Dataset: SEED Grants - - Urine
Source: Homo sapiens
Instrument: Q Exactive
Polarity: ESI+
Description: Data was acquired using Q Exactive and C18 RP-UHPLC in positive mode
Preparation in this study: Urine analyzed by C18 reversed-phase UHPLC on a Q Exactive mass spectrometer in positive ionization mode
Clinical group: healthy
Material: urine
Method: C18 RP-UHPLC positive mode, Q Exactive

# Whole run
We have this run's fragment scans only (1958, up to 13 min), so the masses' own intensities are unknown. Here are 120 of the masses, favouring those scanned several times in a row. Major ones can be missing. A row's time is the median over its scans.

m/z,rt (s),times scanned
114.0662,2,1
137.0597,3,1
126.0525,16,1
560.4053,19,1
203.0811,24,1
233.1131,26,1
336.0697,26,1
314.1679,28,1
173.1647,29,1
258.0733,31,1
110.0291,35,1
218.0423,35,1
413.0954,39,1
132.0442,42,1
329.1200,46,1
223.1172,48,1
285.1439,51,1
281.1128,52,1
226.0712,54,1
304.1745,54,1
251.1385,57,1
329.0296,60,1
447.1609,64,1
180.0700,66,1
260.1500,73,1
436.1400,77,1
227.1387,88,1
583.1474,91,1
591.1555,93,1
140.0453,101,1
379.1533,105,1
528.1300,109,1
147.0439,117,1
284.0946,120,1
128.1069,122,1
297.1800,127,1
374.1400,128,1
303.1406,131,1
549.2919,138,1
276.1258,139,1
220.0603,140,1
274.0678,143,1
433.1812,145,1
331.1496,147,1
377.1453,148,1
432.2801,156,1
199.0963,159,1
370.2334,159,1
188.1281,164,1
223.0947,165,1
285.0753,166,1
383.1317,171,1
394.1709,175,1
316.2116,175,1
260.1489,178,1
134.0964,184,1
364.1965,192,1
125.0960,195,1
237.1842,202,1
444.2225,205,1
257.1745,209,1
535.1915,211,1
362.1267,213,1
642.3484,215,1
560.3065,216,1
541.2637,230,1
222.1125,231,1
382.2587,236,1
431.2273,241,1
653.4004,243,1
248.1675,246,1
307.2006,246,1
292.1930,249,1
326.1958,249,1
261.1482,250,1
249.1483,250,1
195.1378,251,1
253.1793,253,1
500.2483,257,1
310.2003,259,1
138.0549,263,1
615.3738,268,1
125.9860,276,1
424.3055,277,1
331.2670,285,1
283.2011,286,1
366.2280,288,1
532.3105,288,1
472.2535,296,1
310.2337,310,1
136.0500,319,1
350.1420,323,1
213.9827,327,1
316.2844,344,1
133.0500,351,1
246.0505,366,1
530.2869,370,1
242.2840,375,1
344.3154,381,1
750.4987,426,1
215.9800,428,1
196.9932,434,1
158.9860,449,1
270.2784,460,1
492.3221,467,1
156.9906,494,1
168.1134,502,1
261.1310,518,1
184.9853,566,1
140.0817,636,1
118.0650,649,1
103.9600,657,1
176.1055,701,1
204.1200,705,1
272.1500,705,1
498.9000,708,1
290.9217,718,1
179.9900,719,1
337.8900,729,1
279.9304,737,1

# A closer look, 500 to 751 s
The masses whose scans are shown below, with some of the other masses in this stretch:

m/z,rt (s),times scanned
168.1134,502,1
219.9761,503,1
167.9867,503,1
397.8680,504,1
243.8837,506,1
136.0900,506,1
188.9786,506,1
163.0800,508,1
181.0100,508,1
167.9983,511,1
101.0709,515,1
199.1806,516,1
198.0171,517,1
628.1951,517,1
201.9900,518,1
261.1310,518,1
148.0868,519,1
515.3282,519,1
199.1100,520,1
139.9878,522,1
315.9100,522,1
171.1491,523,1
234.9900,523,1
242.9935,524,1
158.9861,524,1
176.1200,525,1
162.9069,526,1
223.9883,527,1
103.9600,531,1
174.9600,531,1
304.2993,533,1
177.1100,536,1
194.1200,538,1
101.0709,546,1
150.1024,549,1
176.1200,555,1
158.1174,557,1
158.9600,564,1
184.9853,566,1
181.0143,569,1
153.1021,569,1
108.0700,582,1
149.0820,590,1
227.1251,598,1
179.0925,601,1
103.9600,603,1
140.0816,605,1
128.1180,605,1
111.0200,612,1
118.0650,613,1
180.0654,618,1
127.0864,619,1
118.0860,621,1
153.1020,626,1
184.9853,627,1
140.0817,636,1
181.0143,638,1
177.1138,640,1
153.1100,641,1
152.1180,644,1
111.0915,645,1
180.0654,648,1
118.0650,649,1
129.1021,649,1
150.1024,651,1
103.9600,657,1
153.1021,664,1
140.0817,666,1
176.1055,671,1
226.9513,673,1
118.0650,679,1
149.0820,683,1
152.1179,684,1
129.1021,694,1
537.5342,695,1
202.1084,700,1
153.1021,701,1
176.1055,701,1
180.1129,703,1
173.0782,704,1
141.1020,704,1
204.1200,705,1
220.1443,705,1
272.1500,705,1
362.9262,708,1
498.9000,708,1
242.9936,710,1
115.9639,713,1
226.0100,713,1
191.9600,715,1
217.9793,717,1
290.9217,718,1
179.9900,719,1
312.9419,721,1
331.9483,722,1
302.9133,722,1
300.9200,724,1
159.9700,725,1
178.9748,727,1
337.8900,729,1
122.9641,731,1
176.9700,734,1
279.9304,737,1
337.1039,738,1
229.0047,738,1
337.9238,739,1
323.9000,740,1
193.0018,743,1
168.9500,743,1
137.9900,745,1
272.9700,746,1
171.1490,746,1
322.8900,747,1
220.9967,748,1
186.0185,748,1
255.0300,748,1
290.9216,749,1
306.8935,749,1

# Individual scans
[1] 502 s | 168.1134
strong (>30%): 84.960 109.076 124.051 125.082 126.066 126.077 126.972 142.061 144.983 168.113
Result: Ion C8H14N3O+, likely [M+H]+ of C8H13N3O; structure open.

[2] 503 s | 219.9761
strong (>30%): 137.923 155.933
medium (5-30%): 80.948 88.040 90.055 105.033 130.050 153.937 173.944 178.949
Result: Likely inorganic or metal-containing ion.

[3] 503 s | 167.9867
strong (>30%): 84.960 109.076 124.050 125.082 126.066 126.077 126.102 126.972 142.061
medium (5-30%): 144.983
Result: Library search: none. No formula scored well.

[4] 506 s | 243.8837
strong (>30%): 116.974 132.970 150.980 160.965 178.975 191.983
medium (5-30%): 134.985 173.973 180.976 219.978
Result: Likely inorganic or metal-containing ion.

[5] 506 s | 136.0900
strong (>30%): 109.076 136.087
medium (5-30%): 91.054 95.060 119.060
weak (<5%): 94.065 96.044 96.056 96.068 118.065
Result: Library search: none. No formula scored well. Low-mass fragments fit 91.054 C7H7+. Commonly read as 91.054 (benzyl or tropylium), though other structures fit.

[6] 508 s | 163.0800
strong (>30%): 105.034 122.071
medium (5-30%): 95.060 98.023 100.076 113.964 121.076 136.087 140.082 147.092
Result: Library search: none. No formula scored well.

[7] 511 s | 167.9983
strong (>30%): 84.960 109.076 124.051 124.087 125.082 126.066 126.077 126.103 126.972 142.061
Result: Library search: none. No formula scored well.

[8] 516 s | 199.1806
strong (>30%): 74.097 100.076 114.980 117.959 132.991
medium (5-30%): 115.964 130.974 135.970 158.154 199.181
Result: Composition C11H23N2O+; not identified further. A better scan would help confirm this. Much of the strong signal is not assigned to this ion.

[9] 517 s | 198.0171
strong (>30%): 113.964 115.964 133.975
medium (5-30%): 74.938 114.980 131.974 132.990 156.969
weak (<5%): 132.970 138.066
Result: Likely inorganic or metal-containing ion.

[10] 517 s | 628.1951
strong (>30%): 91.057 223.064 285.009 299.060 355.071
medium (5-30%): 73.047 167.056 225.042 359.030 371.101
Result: Likely siloxane background ion.

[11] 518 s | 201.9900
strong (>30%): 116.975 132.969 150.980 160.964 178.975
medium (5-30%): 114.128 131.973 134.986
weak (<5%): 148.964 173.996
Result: Likely inorganic or metal-containing ion.

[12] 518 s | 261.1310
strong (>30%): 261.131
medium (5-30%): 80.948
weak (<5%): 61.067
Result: Ion formula probably C10H22NaO6+. Another ion of the same compound would help confirm this.

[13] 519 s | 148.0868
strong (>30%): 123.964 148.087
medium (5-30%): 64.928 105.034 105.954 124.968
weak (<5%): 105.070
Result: Ion formula probably C8H10N3+. The call may need more than this one scan. Much of the strong signal is not assigned to this ion.

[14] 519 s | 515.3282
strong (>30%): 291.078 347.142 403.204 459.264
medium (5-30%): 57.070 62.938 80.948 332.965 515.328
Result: Ion C31H48O4P+, likely [M+H]+ of C31H47O4P; structure open.
Annotated peaks: 57.070 C4H9+; 291.078 C15H16O4P+; 347.142 C19H24O4P+ loss of C12H24; 403.204 C23H32O4P+ loss of C8H16; 459.264 C27H40O4P+ loss of C4H8; 515.328 C31H48O4P+ precursor

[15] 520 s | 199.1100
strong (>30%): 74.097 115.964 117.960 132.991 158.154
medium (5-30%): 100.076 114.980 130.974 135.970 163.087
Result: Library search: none. No formula scored well. Low-mass fragments fit 74.097 C4H12N+.

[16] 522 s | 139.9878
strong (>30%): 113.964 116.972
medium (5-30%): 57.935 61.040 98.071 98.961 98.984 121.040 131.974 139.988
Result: Likely inorganic or metal-containing ion.

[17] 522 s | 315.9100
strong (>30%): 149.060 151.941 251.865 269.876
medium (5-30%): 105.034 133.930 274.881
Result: Likely inorganic or metal-containing ion.

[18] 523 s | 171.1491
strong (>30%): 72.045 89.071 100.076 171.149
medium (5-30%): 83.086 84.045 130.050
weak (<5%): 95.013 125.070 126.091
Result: [M+H]+ of C9H18N2O; a weak lead is 3-Cyclohexyl-1,1-dimethylurea, CN(C)C(=O)NC1CCCCC1 or something close to it.
Ranked candidates for C9H18N2O [M+H]+: 3-Cyclohexyl-1,1-dimethylurea, CN(C)C(=O)NC1CCCCC1, p=45%; other, p=55%
Annotated peaks: 72.045 C3H6NO+ loss of C6H13N; 83.086 C6H11+ loss of C3H8N2O; 84.045 C4H6NO+ loss of C5H13N; 89.071 C3H9N2O+ loss of C6H10; 100.076 C5H10NO+ loss of C4H9N; 126.091 C7H12NO+ loss of C2H7N; 171.149 C9H19N2O+ precursor

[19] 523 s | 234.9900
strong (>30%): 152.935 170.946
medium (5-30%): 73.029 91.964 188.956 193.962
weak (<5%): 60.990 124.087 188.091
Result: Likely inorganic or metal-containing ion.

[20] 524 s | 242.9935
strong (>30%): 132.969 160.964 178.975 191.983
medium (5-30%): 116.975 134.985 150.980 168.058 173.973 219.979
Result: Likely inorganic or metal-containing ion.

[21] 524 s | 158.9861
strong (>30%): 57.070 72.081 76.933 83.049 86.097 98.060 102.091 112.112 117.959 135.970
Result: Likely inorganic or metal-containing ion. A better scan would help confirm this.

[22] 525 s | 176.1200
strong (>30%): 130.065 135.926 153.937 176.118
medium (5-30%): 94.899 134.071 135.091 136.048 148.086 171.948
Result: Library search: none. No formula scored well. Low-mass fragments fit 134.071 C7H8N3+, 130.065 C9H8N+. Commonly read as 130.065 (indole methylene), though other structures fit.

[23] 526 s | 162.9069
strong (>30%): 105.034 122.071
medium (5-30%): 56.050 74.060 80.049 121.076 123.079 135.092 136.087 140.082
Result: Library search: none. No formula scored well.

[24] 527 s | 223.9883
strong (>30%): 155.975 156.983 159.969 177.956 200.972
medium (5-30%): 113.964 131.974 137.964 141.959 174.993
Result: Likely inorganic or metal-containing ion.

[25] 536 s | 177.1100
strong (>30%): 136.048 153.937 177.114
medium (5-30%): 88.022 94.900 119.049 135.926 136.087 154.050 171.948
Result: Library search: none. No formula scored well.

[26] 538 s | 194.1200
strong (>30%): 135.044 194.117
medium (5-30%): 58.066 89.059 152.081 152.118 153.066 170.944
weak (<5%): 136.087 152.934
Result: Ion C11H16NO2+, likely [M+H]+ of C11H15NO2; structure open.
Annotated peaks: 58.066 C3H8N+ loss of C8H8O2; 135.044 C8H7O2+ loss of C3H9N; 194.117 C11H16NO2+ precursor

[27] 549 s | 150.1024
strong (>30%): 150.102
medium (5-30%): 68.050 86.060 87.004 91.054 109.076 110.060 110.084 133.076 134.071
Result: Ion formula probably C8H12N3+.
Annotated peaks: 68.050 C4H6N+ loss of C4H6N2; 91.054 C7H7+ loss of CH5N3; 109.076 C6H9N2+ loss of C2H3N; 133.076 C8H9N2+ loss of NH3; 134.071 C7H8N3+ loss of CH4; 150.102 C8H12N3+ precursor

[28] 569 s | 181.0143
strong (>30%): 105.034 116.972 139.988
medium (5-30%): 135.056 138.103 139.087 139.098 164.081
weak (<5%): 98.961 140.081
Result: Likely nickel adduct ion: NiC6H9N3+.

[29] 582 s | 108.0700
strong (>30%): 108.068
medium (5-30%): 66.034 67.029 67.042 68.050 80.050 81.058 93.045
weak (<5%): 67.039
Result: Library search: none. No formula scored well. Low-mass fragments fit 93.045 C5H5N2+, 80.050 C5H6N+, 68.050 C4H6N+, 67.029 C3H3N2+, 66.034 C4H4N+.

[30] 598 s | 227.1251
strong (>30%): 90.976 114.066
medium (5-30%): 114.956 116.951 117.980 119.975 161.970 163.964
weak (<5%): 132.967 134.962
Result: Likely inorganic or metal-containing ion.

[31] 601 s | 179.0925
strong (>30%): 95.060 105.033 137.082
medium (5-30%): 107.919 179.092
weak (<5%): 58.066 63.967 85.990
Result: Ion formula probably C8H11N4O+.
Annotated peaks: 58.066 C3H8N+ loss of C5H3N3O; 95.060 C5H7N2+ loss of C3H4N2O; 137.082 C6H9N4+ loss of C2H2O; 179.092 C8H11N4O+ precursor

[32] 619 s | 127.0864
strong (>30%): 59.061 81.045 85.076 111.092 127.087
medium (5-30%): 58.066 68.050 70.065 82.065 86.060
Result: Composition C6H11N2O+; not identified further.
Annotated peaks: 58.066 C3H8N+ loss of C3H3NO; 59.061 C2H7N2+ loss of C4H4O; 68.050 C4H6N+ loss of C2H5NO; 70.065 C4H8N+ loss of C2H3NO; 81.045 C4H5N2+ loss of C2H6O; 82.065 C5H8N+ loss of CH3NO; 85.076 C4H9N2+ loss of C2H2O; 86.060 C4H8NO+ loss of C2H3N; 127.087 C6H11N2O+ precursor

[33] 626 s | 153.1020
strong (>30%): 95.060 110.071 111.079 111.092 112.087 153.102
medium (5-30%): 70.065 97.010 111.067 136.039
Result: Ion formula probably C8H13N2O+. A better scan would help confirm this.

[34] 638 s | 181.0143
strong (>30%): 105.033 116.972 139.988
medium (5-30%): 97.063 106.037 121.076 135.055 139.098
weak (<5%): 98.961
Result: Likely inorganic or metal-containing ion. A better scan would help confirm this.

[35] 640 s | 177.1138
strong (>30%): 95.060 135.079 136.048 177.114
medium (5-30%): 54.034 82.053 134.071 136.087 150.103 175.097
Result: Ion formula probably C9H13N4+.
Annotated peaks: 54.034 C3H4N+ loss of C6H9N3; 95.060 C5H7N2+ loss of C4H6N2; 134.071 C7H8N3+ loss of C2H5N; 135.079 C7H9N3+•; 136.087 C7H10N3+ loss of C2H3N; 150.103 C8H12N3+ loss of HCN; 177.114 C9H13N4+ precursor

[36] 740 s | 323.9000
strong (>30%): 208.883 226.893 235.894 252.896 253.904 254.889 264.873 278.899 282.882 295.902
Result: Likely inorganic or metal-containing ion.

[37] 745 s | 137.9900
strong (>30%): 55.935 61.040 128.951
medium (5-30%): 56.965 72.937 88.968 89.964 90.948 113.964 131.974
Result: Likely inorganic or metal-containing ion.

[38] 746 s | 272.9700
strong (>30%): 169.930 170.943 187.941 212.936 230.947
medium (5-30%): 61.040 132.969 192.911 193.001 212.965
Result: Likely inorganic or metal-containing ion.

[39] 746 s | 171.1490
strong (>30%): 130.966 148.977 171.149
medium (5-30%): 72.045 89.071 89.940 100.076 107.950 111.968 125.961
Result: Ion formula probably C9H19N2O+. Much of the strong signal is not assigned to this ion.

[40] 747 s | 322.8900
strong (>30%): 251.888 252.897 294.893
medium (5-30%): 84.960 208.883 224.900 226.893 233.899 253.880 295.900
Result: Likely inorganic or metal-containing ion.

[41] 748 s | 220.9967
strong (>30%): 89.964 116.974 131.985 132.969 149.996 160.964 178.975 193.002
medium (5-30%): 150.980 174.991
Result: Likely inorganic or metal-containing ion.

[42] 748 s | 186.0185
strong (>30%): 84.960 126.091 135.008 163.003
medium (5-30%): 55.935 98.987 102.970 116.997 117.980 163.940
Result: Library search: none. No formula scored well.

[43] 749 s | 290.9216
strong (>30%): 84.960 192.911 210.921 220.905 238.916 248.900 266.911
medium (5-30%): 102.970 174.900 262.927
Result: Likely inorganic or metal-containing ion.

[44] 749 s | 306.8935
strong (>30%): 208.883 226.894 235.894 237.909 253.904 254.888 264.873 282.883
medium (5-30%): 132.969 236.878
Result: Likely inorganic or metal-containing ion.

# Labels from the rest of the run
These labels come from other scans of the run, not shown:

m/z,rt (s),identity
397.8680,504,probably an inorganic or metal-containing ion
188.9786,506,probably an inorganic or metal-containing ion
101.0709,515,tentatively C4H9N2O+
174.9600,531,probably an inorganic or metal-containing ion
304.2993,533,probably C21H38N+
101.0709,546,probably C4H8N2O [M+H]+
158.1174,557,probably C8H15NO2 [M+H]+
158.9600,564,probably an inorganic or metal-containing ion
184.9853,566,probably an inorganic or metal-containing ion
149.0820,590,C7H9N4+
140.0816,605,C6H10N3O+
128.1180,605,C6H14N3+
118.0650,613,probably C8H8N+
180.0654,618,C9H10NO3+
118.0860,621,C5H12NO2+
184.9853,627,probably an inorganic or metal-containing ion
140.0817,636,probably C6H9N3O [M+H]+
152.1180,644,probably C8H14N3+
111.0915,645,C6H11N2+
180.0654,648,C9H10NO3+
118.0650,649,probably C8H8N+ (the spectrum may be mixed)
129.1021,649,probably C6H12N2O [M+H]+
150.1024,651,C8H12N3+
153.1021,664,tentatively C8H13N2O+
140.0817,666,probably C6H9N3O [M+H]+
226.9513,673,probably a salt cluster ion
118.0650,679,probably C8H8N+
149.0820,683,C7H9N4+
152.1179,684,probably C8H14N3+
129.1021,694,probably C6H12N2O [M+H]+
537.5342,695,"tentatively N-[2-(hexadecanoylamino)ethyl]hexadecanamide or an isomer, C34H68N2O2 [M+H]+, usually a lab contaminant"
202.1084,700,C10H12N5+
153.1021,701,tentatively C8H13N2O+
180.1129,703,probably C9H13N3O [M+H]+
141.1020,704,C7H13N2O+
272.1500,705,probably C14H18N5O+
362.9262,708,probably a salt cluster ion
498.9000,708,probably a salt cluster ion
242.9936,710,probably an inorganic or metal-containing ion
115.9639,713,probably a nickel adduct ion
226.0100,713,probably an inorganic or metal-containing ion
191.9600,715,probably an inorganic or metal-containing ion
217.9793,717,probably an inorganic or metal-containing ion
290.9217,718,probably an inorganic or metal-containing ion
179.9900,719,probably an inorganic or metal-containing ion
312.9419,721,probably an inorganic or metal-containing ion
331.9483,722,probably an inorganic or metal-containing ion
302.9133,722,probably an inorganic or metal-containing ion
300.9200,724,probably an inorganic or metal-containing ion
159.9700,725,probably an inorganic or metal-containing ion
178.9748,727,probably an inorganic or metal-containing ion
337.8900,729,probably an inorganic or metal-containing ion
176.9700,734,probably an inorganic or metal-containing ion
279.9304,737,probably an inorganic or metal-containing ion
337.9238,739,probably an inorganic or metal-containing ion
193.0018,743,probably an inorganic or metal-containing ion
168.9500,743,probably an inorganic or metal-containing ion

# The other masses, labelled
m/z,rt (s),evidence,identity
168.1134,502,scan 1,probably C8H13N3O [M+H]+
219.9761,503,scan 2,probably an inorganic or metal-containing ion
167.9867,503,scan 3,unassigned
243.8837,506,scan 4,probably an inorganic or metal-containing ion
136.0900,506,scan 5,unassigned
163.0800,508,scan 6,unassigned
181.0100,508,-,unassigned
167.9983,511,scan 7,unassigned
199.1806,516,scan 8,probably C11H23N2O+ (the spectrum may be mixed)
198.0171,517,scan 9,probably an inorganic or metal-containing ion
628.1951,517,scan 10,probably a siloxane background ion
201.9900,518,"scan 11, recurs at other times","probably an inorganic or metal-containing ion (perhaps background, or a peak's tail)"
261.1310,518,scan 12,tentatively C10H22NaO6+
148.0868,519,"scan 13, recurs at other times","tentatively C8H10N3+ (the spectrum may be mixed) (perhaps background, or a peak's tail)"
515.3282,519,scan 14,probably C31H47O4P [M+H]+
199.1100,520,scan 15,unassigned
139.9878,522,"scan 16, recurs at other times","probably an inorganic or metal-containing ion (perhaps background, or a peak's tail)"
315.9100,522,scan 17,probably an inorganic or metal-containing ion
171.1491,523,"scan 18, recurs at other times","tentatively 3-Cyclohexyl-1,1-dimethylurea or an isomer, C9H18N2O [M+H]+ (perhaps background, or a peak's tail)"
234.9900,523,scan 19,probably an inorganic or metal-containing ion
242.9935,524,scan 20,probably an inorganic or metal-containing ion
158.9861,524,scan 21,probably an inorganic or metal-containing ion
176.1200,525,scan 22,unassigned
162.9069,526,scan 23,unassigned
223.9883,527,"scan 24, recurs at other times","probably an inorganic or metal-containing ion (perhaps background, or a peak's tail)"
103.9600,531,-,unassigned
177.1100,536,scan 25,unassigned
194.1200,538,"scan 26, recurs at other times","probably C11H15NO2 [M+H]+ (perhaps background, or a peak's tail)"
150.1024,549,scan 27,tentatively C8H12N3+
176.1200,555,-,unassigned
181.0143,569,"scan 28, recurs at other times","probably a nickel adduct ion (perhaps background, or a peak's tail)"
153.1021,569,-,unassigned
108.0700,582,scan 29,unassigned
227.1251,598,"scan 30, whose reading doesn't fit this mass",unassigned
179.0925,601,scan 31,tentatively C8H11N4O+
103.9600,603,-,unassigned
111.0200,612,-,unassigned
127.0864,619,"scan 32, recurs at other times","C6H11N2O+ (perhaps background, or a peak's tail)"
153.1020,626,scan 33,tentatively C8H13N2O+
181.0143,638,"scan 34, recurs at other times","probably an inorganic or metal-containing ion (perhaps background, or a peak's tail)"
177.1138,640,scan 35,tentatively C9H13N4+
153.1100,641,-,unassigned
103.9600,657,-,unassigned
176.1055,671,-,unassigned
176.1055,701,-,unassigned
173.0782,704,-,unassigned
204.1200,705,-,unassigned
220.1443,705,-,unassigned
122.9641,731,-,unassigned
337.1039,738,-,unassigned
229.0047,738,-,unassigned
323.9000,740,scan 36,probably an inorganic or metal-containing ion
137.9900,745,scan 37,probably an inorganic or metal-containing ion
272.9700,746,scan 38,probably an inorganic or metal-containing ion
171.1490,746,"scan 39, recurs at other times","tentatively C9H19N2O+ (the spectrum may be mixed) (perhaps background, or a peak's tail)"
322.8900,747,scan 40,probably an inorganic or metal-containing ion
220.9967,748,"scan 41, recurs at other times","probably an inorganic or metal-containing ion (perhaps background, or a peak's tail)"
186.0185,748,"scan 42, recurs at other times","unassigned (perhaps background, or a peak's tail)"
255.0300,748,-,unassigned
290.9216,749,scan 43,probably an inorganic or metal-containing ion
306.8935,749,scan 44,probably an inorganic or metal-containing ion